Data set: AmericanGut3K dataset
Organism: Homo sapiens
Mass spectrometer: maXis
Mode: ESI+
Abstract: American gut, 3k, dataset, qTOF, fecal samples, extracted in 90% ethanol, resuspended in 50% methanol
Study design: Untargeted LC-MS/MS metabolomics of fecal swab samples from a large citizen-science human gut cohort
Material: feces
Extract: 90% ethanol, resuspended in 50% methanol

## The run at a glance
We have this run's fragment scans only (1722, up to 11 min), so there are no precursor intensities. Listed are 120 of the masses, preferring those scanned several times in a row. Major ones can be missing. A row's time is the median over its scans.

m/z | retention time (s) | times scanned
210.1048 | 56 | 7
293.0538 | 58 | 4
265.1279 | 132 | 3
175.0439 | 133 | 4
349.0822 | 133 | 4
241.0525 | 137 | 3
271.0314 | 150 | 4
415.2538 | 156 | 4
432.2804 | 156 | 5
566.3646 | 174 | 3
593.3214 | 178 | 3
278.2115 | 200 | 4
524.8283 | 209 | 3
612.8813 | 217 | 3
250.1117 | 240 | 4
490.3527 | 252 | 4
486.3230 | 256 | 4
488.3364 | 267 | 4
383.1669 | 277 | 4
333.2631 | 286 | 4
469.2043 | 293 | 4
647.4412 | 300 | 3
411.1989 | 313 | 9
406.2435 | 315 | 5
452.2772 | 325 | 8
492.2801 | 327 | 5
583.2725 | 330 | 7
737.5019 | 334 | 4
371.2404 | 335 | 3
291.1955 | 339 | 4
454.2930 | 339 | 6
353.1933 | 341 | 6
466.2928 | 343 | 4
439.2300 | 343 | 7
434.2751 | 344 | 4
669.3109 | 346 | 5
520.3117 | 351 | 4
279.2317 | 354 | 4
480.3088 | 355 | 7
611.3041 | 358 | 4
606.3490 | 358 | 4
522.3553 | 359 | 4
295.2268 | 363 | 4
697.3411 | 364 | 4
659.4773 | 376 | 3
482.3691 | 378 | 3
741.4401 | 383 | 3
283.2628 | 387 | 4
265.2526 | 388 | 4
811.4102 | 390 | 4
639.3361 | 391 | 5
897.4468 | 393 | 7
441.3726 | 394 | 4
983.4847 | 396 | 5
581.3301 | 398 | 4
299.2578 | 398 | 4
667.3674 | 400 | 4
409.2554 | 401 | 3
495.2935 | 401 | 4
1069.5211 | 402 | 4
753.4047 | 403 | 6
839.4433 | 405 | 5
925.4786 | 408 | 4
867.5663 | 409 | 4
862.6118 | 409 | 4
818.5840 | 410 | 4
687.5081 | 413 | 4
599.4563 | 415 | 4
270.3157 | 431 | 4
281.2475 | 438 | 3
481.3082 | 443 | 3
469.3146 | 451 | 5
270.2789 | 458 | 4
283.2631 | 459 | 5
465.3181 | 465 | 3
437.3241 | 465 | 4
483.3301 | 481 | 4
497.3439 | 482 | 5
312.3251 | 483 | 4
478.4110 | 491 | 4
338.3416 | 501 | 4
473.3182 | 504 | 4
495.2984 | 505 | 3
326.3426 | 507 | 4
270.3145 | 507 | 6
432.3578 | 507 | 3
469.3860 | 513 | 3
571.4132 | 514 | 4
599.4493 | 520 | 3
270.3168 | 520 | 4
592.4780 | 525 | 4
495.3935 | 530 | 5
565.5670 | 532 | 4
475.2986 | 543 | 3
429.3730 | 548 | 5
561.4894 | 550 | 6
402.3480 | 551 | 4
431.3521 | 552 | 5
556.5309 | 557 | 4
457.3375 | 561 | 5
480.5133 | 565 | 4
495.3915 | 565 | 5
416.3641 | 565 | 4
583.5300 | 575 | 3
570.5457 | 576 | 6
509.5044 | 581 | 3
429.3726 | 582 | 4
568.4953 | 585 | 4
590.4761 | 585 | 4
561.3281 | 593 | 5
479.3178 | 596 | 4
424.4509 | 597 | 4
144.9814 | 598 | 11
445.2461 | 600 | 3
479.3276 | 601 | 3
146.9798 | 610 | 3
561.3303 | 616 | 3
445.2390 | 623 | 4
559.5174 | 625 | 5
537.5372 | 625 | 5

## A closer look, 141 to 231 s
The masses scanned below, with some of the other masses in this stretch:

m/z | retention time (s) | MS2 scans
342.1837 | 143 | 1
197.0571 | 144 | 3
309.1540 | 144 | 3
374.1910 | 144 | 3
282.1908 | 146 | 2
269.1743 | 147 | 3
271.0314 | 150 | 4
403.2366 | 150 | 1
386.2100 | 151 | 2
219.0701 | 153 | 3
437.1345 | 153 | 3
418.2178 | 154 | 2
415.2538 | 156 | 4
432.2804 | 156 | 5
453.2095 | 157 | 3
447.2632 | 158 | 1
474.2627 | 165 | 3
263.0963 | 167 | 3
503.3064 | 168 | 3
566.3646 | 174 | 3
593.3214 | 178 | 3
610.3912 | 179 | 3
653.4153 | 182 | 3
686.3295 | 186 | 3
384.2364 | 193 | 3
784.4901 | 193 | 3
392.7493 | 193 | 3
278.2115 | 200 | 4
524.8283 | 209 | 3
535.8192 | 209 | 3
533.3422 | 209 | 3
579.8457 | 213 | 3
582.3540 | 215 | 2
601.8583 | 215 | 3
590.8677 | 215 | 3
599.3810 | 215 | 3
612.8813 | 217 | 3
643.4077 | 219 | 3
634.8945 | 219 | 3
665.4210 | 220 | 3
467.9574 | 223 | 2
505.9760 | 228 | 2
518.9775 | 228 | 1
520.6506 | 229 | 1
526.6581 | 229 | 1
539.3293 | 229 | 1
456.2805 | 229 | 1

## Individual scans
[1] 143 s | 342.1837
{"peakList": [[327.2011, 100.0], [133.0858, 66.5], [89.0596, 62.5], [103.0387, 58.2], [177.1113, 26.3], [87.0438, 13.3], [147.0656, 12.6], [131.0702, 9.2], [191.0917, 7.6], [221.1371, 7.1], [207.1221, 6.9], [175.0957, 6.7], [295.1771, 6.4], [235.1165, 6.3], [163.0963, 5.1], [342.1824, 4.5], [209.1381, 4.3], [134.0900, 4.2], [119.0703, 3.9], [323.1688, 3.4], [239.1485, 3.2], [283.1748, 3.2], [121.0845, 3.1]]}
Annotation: Probably not a sample metabolite as such: magnesium adduct ion, MgC18H28N3S+. Estimated probability 0.64.

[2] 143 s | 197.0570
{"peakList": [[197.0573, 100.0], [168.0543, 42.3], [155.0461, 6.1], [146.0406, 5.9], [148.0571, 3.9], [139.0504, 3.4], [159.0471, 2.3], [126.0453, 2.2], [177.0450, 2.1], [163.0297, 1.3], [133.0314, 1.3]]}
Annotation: Best ion formula, uncertain: C11H10NaO2+. This ion alone may not settle the call. Estimated probability 0.74.
Peaks:
m/z 197.0573 C11H10NaO2+ precursor
m/z 168.0543 C10H9NaO+•
m/z 155.0461 C9H8NaO+ loss of C2H2O

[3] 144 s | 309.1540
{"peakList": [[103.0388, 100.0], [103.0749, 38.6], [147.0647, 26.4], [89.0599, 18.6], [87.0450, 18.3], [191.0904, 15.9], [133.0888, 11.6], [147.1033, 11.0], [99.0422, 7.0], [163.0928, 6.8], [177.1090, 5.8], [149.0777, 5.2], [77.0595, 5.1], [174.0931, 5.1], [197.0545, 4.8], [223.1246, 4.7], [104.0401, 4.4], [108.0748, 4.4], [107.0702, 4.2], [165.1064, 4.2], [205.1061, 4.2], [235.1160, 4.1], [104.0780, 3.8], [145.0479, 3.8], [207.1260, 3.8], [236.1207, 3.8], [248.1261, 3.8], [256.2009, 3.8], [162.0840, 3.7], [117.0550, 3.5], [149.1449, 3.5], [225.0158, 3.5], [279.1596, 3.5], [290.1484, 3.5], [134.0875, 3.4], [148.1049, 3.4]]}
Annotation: Best ion formula, uncertain: C13H25O8+. Estimated probability 0.79.
Peaks:
m/z 235.1160 C10H19O6+ loss of C3H6O2
m/z 205.1061 C9H17O5+ loss of C4H8O3
m/z 191.0904 C8H15O5+ loss of C5H10O3
m/z 147.0647 C6H11O4+ loss of C7H14O4
m/z 107.0702 C4H11O3+
m/z 103.0749 C5H11O2+
m/z 103.0388 C4H7O3+
m/z 89.0599 C4H9O2+
m/z 77.0595 C3H9O2+

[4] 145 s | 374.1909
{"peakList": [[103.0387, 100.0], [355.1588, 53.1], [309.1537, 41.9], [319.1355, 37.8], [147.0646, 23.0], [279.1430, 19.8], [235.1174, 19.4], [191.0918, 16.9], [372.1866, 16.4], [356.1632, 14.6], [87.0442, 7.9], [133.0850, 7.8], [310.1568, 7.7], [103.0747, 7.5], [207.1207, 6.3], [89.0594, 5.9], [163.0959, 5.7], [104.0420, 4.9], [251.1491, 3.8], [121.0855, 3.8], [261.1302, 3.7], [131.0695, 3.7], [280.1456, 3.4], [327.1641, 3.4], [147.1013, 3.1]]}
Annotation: Small ions: 103.0387 C4H7O3+, 89.0594 C4H9O2+, 87.0442 C4H7O2+. No confident formula. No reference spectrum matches.

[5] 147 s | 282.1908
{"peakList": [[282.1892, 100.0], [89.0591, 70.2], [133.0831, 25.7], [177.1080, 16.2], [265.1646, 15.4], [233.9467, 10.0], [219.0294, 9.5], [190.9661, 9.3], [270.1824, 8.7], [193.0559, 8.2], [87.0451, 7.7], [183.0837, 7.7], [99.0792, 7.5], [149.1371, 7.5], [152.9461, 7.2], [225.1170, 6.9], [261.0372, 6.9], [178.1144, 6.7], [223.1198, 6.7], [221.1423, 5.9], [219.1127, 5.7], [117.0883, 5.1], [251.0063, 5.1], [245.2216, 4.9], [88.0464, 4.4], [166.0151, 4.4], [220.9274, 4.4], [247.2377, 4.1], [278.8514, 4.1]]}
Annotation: Best ion formula, uncertain: C12H28NO6+.

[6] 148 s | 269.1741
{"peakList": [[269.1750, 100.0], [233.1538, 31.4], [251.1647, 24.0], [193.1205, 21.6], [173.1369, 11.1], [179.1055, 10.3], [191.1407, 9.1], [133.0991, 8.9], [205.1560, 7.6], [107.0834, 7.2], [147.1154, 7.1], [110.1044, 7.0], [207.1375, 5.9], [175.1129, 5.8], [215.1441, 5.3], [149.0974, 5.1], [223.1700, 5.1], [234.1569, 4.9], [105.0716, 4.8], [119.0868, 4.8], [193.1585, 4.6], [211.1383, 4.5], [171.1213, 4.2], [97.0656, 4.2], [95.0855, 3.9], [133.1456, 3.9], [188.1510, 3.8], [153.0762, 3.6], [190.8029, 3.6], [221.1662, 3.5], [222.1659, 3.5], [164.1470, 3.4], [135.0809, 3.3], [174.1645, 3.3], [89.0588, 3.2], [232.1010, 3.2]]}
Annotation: Composition C15H25O4+; not identified further. A better scan would help confirm this.

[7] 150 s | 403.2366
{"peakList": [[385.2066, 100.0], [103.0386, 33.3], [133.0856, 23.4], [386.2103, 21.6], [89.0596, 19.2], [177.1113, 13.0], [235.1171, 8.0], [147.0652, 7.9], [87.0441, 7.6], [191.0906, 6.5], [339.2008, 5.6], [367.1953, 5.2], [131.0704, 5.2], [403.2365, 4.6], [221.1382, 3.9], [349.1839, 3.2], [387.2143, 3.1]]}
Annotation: Probably not a sample metabolite as such: magnesium adduct ion, MgC14H36N4O6Na+. Estimated probability 0.73.

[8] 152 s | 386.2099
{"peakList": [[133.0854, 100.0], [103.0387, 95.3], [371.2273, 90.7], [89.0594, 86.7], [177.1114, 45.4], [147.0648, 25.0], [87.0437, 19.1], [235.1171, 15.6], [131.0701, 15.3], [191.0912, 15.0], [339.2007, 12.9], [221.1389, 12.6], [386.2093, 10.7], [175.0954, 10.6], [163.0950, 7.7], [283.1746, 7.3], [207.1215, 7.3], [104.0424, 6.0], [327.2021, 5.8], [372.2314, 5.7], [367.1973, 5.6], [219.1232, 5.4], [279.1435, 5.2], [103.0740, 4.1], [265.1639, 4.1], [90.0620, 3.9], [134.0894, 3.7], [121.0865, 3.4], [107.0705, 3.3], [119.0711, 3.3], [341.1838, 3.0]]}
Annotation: Probably not a sample metabolite as such: magnesium adduct ion, MgC13H34N2O9+. Estimated probability 0.74.

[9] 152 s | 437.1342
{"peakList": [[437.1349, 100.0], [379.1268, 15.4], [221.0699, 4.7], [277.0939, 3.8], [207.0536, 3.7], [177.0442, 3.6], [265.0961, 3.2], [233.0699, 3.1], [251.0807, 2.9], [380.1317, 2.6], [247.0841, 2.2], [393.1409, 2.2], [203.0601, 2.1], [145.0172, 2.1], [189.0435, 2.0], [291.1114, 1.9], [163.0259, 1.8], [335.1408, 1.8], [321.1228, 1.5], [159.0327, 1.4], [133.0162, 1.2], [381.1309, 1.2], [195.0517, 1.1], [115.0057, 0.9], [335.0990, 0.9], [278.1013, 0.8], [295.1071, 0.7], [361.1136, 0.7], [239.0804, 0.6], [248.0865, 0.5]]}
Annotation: Reads as metal adduct ion. Estimated probability 0.59.

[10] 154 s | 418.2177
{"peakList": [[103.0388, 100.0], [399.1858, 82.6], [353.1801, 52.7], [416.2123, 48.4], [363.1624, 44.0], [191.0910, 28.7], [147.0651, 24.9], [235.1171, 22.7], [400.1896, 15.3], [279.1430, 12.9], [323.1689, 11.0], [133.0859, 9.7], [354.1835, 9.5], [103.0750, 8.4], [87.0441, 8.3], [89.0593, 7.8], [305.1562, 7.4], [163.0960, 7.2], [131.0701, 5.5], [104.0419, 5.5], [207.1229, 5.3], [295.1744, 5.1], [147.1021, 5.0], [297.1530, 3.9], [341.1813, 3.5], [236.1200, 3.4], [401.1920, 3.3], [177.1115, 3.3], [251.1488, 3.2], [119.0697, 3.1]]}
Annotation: Small ions: 103.0388 C4H7O3+, 89.0593 C4H9O2+, 87.0441 C4H7O2+. No confident formula. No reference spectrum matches.

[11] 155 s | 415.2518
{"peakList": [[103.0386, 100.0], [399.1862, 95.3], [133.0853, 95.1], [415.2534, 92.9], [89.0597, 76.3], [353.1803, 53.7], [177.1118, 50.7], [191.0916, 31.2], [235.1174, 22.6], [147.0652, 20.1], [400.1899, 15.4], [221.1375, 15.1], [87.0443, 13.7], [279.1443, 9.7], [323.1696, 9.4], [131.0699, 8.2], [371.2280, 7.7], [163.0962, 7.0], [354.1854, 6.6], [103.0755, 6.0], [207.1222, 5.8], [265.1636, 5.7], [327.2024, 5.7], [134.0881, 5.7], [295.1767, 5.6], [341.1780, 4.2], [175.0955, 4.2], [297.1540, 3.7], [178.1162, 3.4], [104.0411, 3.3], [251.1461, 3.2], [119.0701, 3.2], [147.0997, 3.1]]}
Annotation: Likely Nonaethylene glycol, OCCOCCOCCOCCOCCOCCOCCOCCOCCO (C18H38O10, [M+H]+). Estimated probability 0.86. Class: Organooxygen compounds. A better scan would help confirm this.
Ranked candidates for C18H38O10 [M+H]+:
Nonaethylene glycol, OCCOCCOCCOCCOCCOCCOCCOCCOCCO 0.86
other 0.14
Peaks:
m/z 415.2534 C18H39O10+ precursor
m/z 371.2280 C16H35O9+ loss of C2H4O
m/z 353.1803 C15H29O9+
m/z 341.1780 C14H29O9+ loss of C4H10O
m/z 327.2024 C14H31O8+ loss of C4H8O2
m/z 265.1636 C12H25O6+ loss of C6H14O4
m/z 221.1375 C10H21O5+ loss of C8H18O5
m/z 207.1222 C9H19O5+
m/z 191.0916 C8H15O5+
m/z 177.1118 C8H17O4+
m/z 175.0955 C8H15O4+
m/z 163.0962 C7H15O4+
m/z 147.0652 C6H11O4+
m/z 133.0853 C6H13O3+
m/z 131.0699 C6H11O3+
m/z 103.0755 C5H11O2+
m/z 103.0386 C4H7O3+
m/z 89.0597 C4H9O2+
m/z 87.0443 C4H7O2+

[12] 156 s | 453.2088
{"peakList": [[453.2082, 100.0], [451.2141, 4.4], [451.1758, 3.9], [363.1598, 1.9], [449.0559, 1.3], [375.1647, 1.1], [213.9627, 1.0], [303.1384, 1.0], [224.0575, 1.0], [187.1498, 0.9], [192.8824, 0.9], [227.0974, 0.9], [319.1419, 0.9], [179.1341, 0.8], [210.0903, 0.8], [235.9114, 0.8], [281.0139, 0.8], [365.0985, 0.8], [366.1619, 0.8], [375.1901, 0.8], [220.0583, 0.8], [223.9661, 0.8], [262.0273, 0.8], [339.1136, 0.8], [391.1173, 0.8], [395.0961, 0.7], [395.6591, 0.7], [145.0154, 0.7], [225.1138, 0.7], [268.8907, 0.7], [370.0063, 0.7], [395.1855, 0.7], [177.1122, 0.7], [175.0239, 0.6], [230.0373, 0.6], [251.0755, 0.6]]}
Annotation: Comes out with scan 11, and together they fit one molecule, C18H38O10, as [M+H]+ there and [M+K]+ here. From this scan alone: Best ion formula, uncertain: C24H31F2O6+. A better scan would help confirm this.

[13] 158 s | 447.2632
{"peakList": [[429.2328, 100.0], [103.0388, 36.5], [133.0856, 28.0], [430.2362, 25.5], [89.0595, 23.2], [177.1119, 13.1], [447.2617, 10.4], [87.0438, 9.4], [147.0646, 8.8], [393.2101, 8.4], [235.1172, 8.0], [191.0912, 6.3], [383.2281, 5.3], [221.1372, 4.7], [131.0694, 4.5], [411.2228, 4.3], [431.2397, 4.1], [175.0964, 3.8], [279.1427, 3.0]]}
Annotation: Small ions: 103.0388 C4H7O3+, 89.0595 C4H9O2+, 87.0438 C4H7O2+. Commonly read as 89.0595 (polyethylene glycol unit), though other structures fit. No confident formula. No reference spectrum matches.

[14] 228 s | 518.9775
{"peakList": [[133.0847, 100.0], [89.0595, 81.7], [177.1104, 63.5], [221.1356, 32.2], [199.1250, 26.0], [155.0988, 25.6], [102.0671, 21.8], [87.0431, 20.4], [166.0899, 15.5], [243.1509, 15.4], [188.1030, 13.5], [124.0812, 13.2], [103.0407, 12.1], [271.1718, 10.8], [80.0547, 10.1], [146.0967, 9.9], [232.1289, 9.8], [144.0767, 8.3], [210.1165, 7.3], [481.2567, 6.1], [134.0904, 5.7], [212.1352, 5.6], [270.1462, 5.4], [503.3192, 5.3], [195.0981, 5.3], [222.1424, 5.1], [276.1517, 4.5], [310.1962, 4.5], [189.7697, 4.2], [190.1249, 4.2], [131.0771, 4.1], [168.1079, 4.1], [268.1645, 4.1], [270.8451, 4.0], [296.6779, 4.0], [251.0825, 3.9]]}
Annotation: Small ions: 146.0967 C10H12N+, 89.0595 C4H9O2+, 87.0431 C4H7O2+. Commonly read as 89.0595 (polyethylene glycol unit), though other structures fit. No confident formula. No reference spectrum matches.

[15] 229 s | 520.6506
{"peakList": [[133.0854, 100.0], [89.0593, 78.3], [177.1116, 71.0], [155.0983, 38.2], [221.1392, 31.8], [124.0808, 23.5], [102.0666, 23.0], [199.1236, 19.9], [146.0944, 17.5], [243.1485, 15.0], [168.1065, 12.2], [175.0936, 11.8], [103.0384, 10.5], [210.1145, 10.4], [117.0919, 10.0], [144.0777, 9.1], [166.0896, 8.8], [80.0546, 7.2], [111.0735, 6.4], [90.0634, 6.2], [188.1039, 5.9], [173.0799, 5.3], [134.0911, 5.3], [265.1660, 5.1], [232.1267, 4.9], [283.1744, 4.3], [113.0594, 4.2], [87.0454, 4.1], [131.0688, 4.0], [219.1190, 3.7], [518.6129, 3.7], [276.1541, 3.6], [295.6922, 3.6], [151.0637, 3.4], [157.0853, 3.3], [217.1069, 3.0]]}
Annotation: Small ions: 103.0384 C4H7O3+, 89.0593 C4H9O2+. Commonly read as 89.0593 (polyethylene glycol unit), though other structures fit. No confident formula. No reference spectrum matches.

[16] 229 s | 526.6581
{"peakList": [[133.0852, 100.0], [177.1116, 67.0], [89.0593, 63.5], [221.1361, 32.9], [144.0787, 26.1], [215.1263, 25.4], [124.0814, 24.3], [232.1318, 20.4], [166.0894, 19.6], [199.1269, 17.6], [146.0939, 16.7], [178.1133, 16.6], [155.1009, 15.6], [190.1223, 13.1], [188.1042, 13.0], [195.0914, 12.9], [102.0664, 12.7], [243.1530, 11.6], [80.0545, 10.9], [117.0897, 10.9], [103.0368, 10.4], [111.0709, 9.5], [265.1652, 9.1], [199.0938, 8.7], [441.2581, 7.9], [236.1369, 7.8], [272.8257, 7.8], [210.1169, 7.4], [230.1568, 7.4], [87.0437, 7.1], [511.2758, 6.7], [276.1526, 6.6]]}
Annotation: Small ions: 89.0593 C4H9O2+, 87.0437 C4H7O2+. Commonly read as 89.0593 (polyethylene glycol unit), though other structures fit. No confident formula. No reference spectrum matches.

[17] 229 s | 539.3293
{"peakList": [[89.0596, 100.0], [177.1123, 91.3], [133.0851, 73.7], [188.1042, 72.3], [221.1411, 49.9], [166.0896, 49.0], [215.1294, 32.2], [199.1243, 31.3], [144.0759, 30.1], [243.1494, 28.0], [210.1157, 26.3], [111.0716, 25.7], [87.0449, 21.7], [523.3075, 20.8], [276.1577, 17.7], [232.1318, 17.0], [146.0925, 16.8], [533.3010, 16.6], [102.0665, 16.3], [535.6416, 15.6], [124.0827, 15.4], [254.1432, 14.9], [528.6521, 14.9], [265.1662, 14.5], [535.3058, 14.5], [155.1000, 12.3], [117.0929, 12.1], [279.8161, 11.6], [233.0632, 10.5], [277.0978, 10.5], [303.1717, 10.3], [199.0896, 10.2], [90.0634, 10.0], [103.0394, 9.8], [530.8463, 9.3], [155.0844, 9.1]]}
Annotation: Small ions: 144.0759 C5H10N3O2+, 103.0394 C4H7O3+, 89.0596 C4H9O2+. Commonly read as 89.0596 (polyethylene glycol unit), though other structures fit. No confident formula. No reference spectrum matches.

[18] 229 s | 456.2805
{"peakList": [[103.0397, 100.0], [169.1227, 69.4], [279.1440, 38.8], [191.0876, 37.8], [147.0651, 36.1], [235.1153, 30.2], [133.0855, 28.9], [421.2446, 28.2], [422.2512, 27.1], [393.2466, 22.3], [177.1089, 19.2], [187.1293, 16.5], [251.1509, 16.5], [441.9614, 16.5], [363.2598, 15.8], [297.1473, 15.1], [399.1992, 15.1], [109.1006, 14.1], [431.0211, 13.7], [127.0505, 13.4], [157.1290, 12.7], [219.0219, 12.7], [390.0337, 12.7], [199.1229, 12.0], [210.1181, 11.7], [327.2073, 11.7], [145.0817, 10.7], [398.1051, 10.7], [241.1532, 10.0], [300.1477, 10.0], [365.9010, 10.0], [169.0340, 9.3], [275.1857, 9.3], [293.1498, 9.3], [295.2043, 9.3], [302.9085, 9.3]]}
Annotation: Likely formula C20H38O10 ([M+NH4]+, ion C20H42NO10+). A better scan would help confirm this. Estimated probability 0.82.
Peaks:
m/z 421.2446 C20H37O9+ loss of H2O + NH3
m/z 393.2466 C19H37O8+ loss of CH5NO2
m/z 279.1440 C12H23O7+ loss of C8H19NO3
m/z 275.1857 C14H27O5+ loss of C6H15NO5
m/z 169.1227 C10H17O2+
m/z 169.0340 C4H9O7+
m/z 147.0651 C6H11O4+
m/z 133.0855 C6H13O3+
m/z 109.1006 C8H13+
m/z 103.0397 C4H7O3+

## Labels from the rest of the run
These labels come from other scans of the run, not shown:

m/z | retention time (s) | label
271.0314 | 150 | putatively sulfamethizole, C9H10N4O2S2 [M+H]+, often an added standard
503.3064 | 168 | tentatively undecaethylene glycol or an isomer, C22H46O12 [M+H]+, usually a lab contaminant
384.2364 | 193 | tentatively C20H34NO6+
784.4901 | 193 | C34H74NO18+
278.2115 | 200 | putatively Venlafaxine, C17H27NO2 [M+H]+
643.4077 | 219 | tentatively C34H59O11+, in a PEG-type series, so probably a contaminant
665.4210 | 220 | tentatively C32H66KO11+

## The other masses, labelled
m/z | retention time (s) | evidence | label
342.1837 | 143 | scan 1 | probably a magnesium adduct ion
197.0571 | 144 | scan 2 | tentatively C11H10NaO2+, in a PEG-type series, so probably a contaminant
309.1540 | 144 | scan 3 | tentatively C13H25O8+
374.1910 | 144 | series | likely a PEG-type polymer or detergent, one of a series 44.026 Da apart in neutral mass
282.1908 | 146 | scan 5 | tentatively C12H28NO6+
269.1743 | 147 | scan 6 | probably C15H25O4+
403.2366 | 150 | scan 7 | probably a magnesium adduct ion
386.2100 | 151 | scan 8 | probably a magnesium adduct ion
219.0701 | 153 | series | likely a PEG-type polymer or detergent, one of a series 44.026 Da apart in neutral mass
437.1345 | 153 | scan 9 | probably a metal adduct ion
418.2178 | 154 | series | likely a PEG-type polymer or detergent, one of a series 44.026 Da apart in neutral mass
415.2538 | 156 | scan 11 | likely Nonaethylene glycol, C18H38O10 [M+H]+, usually a lab contaminant
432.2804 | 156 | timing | probably [M+NH4]+ of the molecule that gives 415.2538 (likely Nonaethylene glycol), usually a lab contaminant
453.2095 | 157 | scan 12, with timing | tentatively C24H31F2O6+, though it may just be [M+K]+ of the molecule that gives 415.2538 (likely Nonaethylene glycol), usually a lab contaminant
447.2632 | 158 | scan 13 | unlabelled
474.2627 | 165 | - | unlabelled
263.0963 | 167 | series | likely a PEG-type polymer or detergent, one of a series 44.026 Da apart in neutral mass
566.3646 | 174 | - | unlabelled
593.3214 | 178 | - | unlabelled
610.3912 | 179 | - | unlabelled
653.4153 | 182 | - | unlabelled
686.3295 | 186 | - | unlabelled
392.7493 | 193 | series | likely a PEG-type polymer or detergent, one of a series 44.026 Da apart in neutral mass
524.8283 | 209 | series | likely a PEG-type polymer or detergent, one of a series 44.026 Da apart in neutral mass
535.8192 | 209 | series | likely a PEG-type polymer or detergent, one of a series 44.026 Da apart in neutral mass
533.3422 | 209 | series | likely a PEG-type polymer or detergent, one of a series 44.026 Da apart in neutral mass
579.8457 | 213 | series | likely a PEG-type polymer or detergent, one of a series 44.026 Da apart in neutral mass
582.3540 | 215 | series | likely a PEG-type polymer or detergent, one of a series 44.026 Da apart in neutral mass
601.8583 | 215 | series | likely a PEG-type polymer or detergent, one of a series 44.026 Da apart in neutral mass
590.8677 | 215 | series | likely a PEG-type polymer or detergent, one of a series 44.026 Da apart in neutral mass
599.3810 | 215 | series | likely a PEG-type polymer or detergent, one of a series 44.026 Da apart in neutral mass
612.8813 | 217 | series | likely a PEG-type polymer or detergent, one of a series 44.026 Da apart in neutral mass
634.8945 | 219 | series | likely a PEG-type polymer or detergent, one of a series 44.026 Da apart in neutral mass
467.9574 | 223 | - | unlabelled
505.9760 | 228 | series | likely a PEG-type polymer or detergent, one of a series 44.026 Da apart in neutral mass
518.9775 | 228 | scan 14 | unlabelled
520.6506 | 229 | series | likely a PEG-type polymer or detergent, one of a series 44.026 Da apart in neutral mass
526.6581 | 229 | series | likely a PEG-type polymer or detergent, one of a series 44.026 Da apart in neutral mass
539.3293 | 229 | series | likely a PEG-type polymer or detergent, one of a series 44.026 Da apart in neutral mass
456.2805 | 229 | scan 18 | probably C20H38O10 [M+NH4]+

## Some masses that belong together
- At 156 s, 2 masses probably come from one molecule, likely Nonaethylene glycol (C18H38O10), usually a lab contaminant: 415.2538 [M+H]+ and 432.2804 [M+NH4]+.